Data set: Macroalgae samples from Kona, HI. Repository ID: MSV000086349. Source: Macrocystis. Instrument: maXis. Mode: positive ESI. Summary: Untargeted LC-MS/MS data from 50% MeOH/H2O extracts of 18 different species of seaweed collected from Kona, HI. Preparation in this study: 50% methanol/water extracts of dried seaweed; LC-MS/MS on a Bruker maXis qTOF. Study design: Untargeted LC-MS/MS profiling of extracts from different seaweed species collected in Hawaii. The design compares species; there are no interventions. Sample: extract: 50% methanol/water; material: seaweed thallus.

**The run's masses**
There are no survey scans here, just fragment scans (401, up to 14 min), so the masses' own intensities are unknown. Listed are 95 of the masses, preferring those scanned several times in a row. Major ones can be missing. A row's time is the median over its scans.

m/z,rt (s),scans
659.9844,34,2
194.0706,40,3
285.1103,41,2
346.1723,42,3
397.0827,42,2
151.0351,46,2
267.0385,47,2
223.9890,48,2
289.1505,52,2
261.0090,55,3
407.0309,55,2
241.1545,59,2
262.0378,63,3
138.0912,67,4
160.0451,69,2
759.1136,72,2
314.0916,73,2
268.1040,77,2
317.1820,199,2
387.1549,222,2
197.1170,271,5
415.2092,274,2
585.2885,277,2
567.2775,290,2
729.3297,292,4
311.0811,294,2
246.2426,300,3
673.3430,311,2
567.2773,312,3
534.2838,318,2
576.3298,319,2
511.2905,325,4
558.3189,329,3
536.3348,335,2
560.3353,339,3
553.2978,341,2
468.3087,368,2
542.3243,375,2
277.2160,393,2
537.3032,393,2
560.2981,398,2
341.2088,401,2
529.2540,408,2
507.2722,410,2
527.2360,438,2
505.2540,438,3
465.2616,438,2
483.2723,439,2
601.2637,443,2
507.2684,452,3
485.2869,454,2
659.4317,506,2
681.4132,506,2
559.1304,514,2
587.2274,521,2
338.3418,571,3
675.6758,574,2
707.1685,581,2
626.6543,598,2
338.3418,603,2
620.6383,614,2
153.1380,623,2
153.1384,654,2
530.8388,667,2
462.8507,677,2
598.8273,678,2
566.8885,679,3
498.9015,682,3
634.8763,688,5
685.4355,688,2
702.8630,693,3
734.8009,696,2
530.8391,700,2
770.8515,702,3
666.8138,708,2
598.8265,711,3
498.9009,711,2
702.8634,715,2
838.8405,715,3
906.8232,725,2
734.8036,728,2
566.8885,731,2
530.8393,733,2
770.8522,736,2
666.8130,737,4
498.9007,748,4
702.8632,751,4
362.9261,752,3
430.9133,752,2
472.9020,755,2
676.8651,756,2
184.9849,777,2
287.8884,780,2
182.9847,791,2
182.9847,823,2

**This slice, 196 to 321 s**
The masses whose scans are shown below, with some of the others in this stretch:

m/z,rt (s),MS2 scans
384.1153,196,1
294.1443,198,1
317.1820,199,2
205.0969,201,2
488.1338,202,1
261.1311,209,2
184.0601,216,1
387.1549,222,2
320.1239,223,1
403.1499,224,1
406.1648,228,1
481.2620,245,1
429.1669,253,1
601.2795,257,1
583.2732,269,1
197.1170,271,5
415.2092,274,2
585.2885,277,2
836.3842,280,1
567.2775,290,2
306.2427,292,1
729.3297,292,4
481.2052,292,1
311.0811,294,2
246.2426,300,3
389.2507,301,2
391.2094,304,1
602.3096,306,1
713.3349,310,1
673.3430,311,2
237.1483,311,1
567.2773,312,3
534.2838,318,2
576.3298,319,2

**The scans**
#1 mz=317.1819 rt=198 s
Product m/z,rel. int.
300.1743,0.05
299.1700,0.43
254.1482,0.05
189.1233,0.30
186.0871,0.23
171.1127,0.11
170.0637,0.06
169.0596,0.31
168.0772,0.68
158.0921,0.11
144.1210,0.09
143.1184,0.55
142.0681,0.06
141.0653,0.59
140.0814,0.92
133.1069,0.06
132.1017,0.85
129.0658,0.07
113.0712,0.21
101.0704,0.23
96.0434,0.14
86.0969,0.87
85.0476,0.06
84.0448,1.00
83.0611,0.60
Ion C13H25N4O5+, likely [M+H]+ of C13H24N4O5; structure open.
Assigned peaks:
299.1700 = C13H23N4O4+ loss of H2O
189.1233 = C8H17N2O3+
186.0871 = C7H12N3O3+
171.1127 = C8H15N2O2+
168.0772 = C7H10N3O2+
158.0921 = C6H12N3O2+
143.1184 = C7H15N2O+
141.0653 = C6H9N2O2+
140.0814 = C6H10N3O+
132.1017 = C6H14NO2+
129.0658 = C5H9N2O2+
113.0712 = C5H9N2O+
101.0704 = C4H9N2O+
86.0969 = C5H12N+
84.0448 = C4H6NO+
83.0611 = C4H7N2+

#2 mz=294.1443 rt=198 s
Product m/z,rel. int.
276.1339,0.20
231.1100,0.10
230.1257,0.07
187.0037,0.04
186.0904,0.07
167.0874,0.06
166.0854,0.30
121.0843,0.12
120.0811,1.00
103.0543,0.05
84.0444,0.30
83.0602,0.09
[M+H]+ of C14H19N3O4; probably Gln-Phe, NC(=O)CCC(N)C(=O)NC(Cc1ccccc1)C(=O)O or a near isomer. Class: Carboxylic acids and derivatives.
Assigned peaks:
276.1339 = C14H18N3O3+ loss of H2O
186.0904 = C12H12NO+
166.0854 = C9H12NO2+
120.0811 = C8H10N+
103.0543 = C8H7+
84.0444 = C4H6NO+
83.0602 = C4H7N2+

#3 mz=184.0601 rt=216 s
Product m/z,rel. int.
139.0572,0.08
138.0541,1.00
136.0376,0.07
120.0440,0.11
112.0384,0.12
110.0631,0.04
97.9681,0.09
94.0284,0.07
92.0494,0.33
Ion C8H10NO4+, likely [M+H]+ of C8H9NO4; structure open. Class: Carboxylic acids and derivatives.
Assigned peaks:
138.0541 = C7H8NO2+ loss of CH2O2
120.0440 = C7H6NO+ loss of CH2O2 + H2O
112.0384 = C5H6NO2+ loss of C3H4O2
94.0284 = C5H4NO+ loss of C3H6O3
92.0494 = C6H6N+ loss of C2H4O4
Possible structures for C8H9NO4 [M+H]+ (probability):
Trichoviridin, [C-]#[N+]C12OC1C(O)(C(C)O)C1OC12 0.24
Methyl(2-furoylamino)acetic acid, CC(NC(=O)c1ccco1)C(=O)O 0.09
not listed 0.67

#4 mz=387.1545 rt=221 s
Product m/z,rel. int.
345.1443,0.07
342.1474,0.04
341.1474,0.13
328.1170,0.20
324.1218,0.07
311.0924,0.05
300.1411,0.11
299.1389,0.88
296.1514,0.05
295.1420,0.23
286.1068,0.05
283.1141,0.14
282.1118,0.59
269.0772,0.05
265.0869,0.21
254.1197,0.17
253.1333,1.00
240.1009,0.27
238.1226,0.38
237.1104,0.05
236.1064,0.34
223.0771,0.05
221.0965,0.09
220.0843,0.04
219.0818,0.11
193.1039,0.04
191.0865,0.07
Ion C20H23N2O6+, likely [M+H]+ of C20H22N2O6; structure open. Class: Carboxylic acids and derivatives.
Assigned peaks:
345.1443 = C18H21N2O5+ loss of C2H2O
328.1170 = C18H18NO5+ loss of C2H5NO
324.1218 = C19H18NO4+ loss of CH5NO2
311.0924 = C18H15O5+ loss of C2H8N2O
299.1389 = C17H19N2O3+ loss of C3H4O3
286.1068 = C16H16NO4+
282.1118 = C17H16NO3+
269.0772 = C11H13N2O6+
265.0869 = C17H13O3+
253.1333 = C16H17N2O+
240.1009 = C15H14NO2+
238.1226 = C16H16NO+
236.1064 = C16H14NO+
221.0965 = C16H13O+

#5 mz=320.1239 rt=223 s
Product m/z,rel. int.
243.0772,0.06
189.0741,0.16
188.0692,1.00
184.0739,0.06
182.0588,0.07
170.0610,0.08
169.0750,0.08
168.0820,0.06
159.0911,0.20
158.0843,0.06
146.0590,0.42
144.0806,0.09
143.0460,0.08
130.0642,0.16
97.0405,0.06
Tentative composition C15H18N3O5+. The call may need more than this one scan.

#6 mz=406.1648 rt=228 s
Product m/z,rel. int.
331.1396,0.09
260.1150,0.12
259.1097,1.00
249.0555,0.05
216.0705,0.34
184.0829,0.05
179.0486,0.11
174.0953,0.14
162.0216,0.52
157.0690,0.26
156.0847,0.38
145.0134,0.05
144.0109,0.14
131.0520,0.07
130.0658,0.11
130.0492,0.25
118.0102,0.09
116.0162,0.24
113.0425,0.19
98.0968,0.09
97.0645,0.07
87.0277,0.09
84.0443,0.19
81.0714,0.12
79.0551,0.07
Ion C16H28N3O7S+, likely [M+H]+ of C16H27N3O7S; structure open. Class: Carboxylic acids and derivatives.
Assigned peaks:
259.1097 = C11H19N2O3S+
216.0705 = C12H12N2S+•
174.0953 = C8H16NOS+
162.0216 = C5H8NO3S+
157.0690 = C8H13OS+
156.0847 = C8H14NS+
144.0109 = C5H6NO2S+
130.0658 = C9H8N+
130.0492 = C5H8NO3+
116.0162 = C4H6NOS+
113.0425 = C6H9S+
98.0968 = C6H12N+
97.0645 = C6H9O+
84.0443 = C4H6NO+
79.0551 = C6H7+
Possible structures for C16H27N3O7S [M+H]+ (probability):
CCCC(CC=O)SCC(NC(=O)CCC(N)C(=O)O)C(=O)NCC(=O)O 0.37
not listed 0.63

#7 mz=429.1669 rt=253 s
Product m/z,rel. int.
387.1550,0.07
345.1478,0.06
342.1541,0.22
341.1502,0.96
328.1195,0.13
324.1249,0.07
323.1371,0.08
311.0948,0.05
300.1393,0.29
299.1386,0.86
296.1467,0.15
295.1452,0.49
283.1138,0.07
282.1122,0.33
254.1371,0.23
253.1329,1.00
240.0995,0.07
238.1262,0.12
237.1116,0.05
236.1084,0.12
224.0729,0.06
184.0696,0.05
Ion C22H25N2O7+, likely [M+H]+ of C22H24N2O7; structure open. Class: Carboxylic acids and derivatives.
Assigned peaks:
387.1550 = C20H23N2O6+ loss of C2H2O
341.1502 = C19H21N2O4+ loss of C3H4O3
328.1195 = C21H16N2O2+•
299.1386 = C17H19N2O3+
295.1452 = C18H19N2O2+
282.1122 = C17H16NO3+
253.1329 = C16H17N2O+

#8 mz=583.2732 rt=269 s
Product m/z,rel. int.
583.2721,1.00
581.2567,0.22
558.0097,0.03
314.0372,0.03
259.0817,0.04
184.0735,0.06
Candidate ion formulas, none certain: C29H43O12+, score 0.12. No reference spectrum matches.

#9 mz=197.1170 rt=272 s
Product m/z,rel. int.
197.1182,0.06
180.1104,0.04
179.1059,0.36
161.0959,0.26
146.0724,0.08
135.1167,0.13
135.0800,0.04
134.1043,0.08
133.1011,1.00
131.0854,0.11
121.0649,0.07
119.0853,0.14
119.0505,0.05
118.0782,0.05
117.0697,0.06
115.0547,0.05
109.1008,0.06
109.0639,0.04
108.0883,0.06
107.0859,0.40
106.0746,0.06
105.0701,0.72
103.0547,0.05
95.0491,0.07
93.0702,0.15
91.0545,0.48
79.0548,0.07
[M+H]+ of Loliolide (C11H16O3); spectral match. CC1(C)CC(O)CC2(C)OC(=O)C=C12. Belongs to Organoheterocyclic compounds > Benzofurans.
Assigned peaks:
197.1182 = precursor
179.1059 = C11H15O2+ loss of H2O
161.0959 = C11H13O+ loss of 2 H2O
135.1167 = C10H15+ loss of CH2O3
135.0800 = C9H11O+ loss of C2H6O2
133.1011 = C10H13+ loss of CH2O2 + H2O
131.0854 = C10H11+
121.0649 = C8H9O+ loss of C3H8O2
119.0853 = C9H11+ loss of C2H6O3
117.0697 = C9H9+
115.0547 = C9H7+
109.1008 = C8H13+ loss of C3H4O3
109.0639 = C7H9O+ loss of C4H8O2
107.0859 = C8H11+ loss of C3H6O3
105.0701 = C8H9+ loss of C3H8O3
103.0547 = C8H7+
95.0491 = C6H7O+
93.0702 = C7H9+
91.0545 = C7H7+
79.0548 = C6H7+

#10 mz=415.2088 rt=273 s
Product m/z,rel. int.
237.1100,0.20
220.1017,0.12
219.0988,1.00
Appears at about the same time as scan 9, and together they fit one molecule, C11H16O3, as [M+H]+ there and [2M+Na]+ here. That would make the ion C22H32NaO6+.
Assigned peaks:
237.1100 = C11H18NaO4+
219.0988 = C11H16NaO3+

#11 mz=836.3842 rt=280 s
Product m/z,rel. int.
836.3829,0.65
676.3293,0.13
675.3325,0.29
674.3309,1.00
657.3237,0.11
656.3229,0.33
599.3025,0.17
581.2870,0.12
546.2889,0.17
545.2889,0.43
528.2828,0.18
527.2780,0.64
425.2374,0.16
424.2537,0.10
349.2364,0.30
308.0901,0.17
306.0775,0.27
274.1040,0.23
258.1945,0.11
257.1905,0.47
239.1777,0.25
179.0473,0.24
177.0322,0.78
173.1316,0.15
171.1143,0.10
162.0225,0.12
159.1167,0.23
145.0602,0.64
Tentative composition C45H58NO14+.
Assigned peaks:
836.3829 = precursor
674.3309 = C39H48NO9+
656.3229 = C39H46NO8+
599.3025 = C37H43O7+
581.2870 = C37H41O6+
546.2889 = C26H44NO11+
545.2889 = C34H41O6+
527.2780 = C34H39O5+
425.2374 = C19H37O10+
424.2537 = C19H38NO9+
349.2364 = C21H33O4+
308.0901 = C18H14NO4+
274.1040 = C12H18O7+•
257.1905 = C18H25O+
173.1316 = C13H17+
159.1167 = C12H15+

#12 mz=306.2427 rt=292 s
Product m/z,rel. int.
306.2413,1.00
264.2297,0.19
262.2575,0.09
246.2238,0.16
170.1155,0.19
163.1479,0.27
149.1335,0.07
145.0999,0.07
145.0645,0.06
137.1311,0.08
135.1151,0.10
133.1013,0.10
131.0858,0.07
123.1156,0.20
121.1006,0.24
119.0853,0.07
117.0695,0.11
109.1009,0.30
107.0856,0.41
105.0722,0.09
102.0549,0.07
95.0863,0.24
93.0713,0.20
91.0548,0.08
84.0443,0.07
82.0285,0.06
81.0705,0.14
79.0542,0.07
Tentative composition C19H32NO2+. The call may need more than this one scan.
Assigned peaks:
306.2413 = precursor
163.1479 = C12H19+
145.0645 = C10H9O+
133.1013 = C10H13+
131.0858 = C10H11+
121.1006 = C9H13+
119.0853 = C9H11+
117.0695 = C9H9+
109.1009 = C8H13+
107.0856 = C8H11+
102.0549 = C4H8NO2+
95.0863 = C7H11+
91.0548 = C7H7+
84.0443 = C4H6NO+
82.0285 = C4H4NO+
81.0705 = C6H9+
79.0542 = C6H7+
Possible structures for C19H32NO2 [M]+ (probability):
14-pyridin-1-ium-1-yltetradecanoic acid, O=C(O)CCCCCCCCCCCCC[n+]1ccccc1 0.20
not listed 0.80

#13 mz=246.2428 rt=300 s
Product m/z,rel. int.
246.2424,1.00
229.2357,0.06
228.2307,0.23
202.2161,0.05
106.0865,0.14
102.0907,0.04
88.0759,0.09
Composition C14H32NO2+; not identified further. Class: Fatty Acyls.
Assigned peaks:
246.2424 = precursor
202.2161 = C12H28NO+ loss of C2H4O

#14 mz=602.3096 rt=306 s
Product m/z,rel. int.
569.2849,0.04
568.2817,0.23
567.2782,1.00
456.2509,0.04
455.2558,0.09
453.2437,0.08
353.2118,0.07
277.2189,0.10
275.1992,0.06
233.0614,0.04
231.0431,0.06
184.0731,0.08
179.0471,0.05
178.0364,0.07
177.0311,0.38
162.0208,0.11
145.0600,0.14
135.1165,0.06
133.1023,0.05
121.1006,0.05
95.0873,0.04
By mass alone: 145.0600 C5H9N2O3+, 135.1165 C10H15+, 121.1006 C9H13+. Formula: undetermined. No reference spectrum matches.

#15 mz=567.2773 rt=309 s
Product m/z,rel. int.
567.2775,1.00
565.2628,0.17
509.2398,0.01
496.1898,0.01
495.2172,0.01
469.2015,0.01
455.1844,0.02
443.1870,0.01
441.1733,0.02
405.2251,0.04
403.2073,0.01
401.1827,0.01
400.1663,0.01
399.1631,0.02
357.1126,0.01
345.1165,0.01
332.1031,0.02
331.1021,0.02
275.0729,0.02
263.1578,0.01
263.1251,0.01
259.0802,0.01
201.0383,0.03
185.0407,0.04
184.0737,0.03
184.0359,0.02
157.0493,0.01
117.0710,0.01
Tentative composition C27H44NaO11+.

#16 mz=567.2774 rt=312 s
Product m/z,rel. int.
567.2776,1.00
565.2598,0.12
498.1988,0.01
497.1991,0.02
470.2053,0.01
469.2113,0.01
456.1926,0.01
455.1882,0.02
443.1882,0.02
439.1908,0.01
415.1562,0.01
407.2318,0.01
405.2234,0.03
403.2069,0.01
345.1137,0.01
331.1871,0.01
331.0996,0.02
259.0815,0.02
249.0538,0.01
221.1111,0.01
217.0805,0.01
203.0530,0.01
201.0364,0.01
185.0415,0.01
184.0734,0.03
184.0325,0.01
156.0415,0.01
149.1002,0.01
Ion C27H44NaO11+, likely [M+Na]+ of C27H44O11; structure open.
Assigned peaks:
567.2776 = precursor
497.1991 = C22H34NaO11+ loss of C5H10
455.1882 = C20H32NaO10+
443.1882 = C19H32NaO10+
415.1562 = C17H28NaO10+
405.2234 = C21H34NaO6+
403.2069 = C21H32NaO6+
345.1137 = C13H22NaO9+
331.1871 = C18H28NaO4+
331.0996 = C12H20NaO9+
259.0815 = C11H15O7+
249.0538 = C16H9O3+
203.0530 = C6H12NaO6+
201.0364 = C6H10NaO6+
185.0415 = C6H10NaO5+

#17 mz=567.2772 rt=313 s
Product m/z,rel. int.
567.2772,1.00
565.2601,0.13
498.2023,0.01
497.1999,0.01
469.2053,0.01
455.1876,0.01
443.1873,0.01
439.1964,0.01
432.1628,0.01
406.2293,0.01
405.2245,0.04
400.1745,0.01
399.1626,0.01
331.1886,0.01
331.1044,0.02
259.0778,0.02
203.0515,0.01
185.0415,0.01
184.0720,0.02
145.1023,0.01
Ion C27H44NaO11+, likely [M+Na]+ of C27H44O11; structure open.

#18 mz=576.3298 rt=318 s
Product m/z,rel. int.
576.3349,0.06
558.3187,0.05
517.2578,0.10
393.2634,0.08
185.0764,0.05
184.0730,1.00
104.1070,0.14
Ion C28H51NO9P+, likely [M+H]+ of C28H50NO9P; structure open. Class: Glycerophospholipids.
Assigned peaks:
576.3349 = precursor
558.3187 = C28H49NO8P+ loss of H2O
517.2578 = C25H42O9P+ loss of C3H9N
393.2634 = C23H37O5+
184.0730 = C5H15NO4P+
104.1070 = C5H14NO+

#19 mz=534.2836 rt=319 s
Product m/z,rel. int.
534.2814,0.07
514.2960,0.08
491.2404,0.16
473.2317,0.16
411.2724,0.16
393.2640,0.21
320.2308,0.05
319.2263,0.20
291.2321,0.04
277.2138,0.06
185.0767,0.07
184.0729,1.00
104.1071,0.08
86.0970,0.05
Neutral losses: C2H8NO4P to 393.2640. By mass alone: 104.1071 C5H14NO+, 86.0970 C5H12N+. Formula: undetermined. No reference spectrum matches.

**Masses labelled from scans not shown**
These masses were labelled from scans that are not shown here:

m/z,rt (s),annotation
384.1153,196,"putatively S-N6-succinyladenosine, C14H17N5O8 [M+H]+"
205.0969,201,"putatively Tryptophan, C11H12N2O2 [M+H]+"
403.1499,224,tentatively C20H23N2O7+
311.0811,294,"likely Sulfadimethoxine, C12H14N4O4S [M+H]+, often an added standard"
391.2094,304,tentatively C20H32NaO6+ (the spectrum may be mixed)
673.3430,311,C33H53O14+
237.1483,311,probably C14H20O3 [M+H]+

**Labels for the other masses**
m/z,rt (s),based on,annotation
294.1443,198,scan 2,"likely Gln-Phe or an isomer, C14H19N3O4 [M+H]+"
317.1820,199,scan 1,probably C13H24N4O5 [M+H]+
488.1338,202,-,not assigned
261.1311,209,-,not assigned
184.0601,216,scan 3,probably C8H9NO4 [M+H]+
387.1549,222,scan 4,probably C20H22N2O6 [M+H]+
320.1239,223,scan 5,tentatively C15H18N3O5+
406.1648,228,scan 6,probably C16H27N3O7S [M+H]+
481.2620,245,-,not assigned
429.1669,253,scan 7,probably C22H24N2O7 [M+H]+
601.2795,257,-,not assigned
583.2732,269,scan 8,not assigned
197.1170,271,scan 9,"putatively Loliolide, C11H16O3 [M+H]+"
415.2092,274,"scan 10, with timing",probably [2M+Na]+ of the molecule that gives 197.1170 (putatively Loliolide)
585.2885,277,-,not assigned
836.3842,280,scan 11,tentatively C45H58NO14+
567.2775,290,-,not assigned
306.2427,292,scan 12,tentatively C19H32NO2+
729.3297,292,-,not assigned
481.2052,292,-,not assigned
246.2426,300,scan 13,C14H32NO2+
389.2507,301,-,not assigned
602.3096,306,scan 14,not assigned
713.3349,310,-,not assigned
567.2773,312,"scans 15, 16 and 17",probably C27H44O11 [M+Na]+
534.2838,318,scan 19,not assigned
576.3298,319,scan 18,probably C28H50NO9P [M+H]+

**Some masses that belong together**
- At 271 s, 2 masses probably come from one molecule, putatively Loliolide (C11H16O3): 197.1170 [M+H]+ and 415.2092 [2M+Na]+.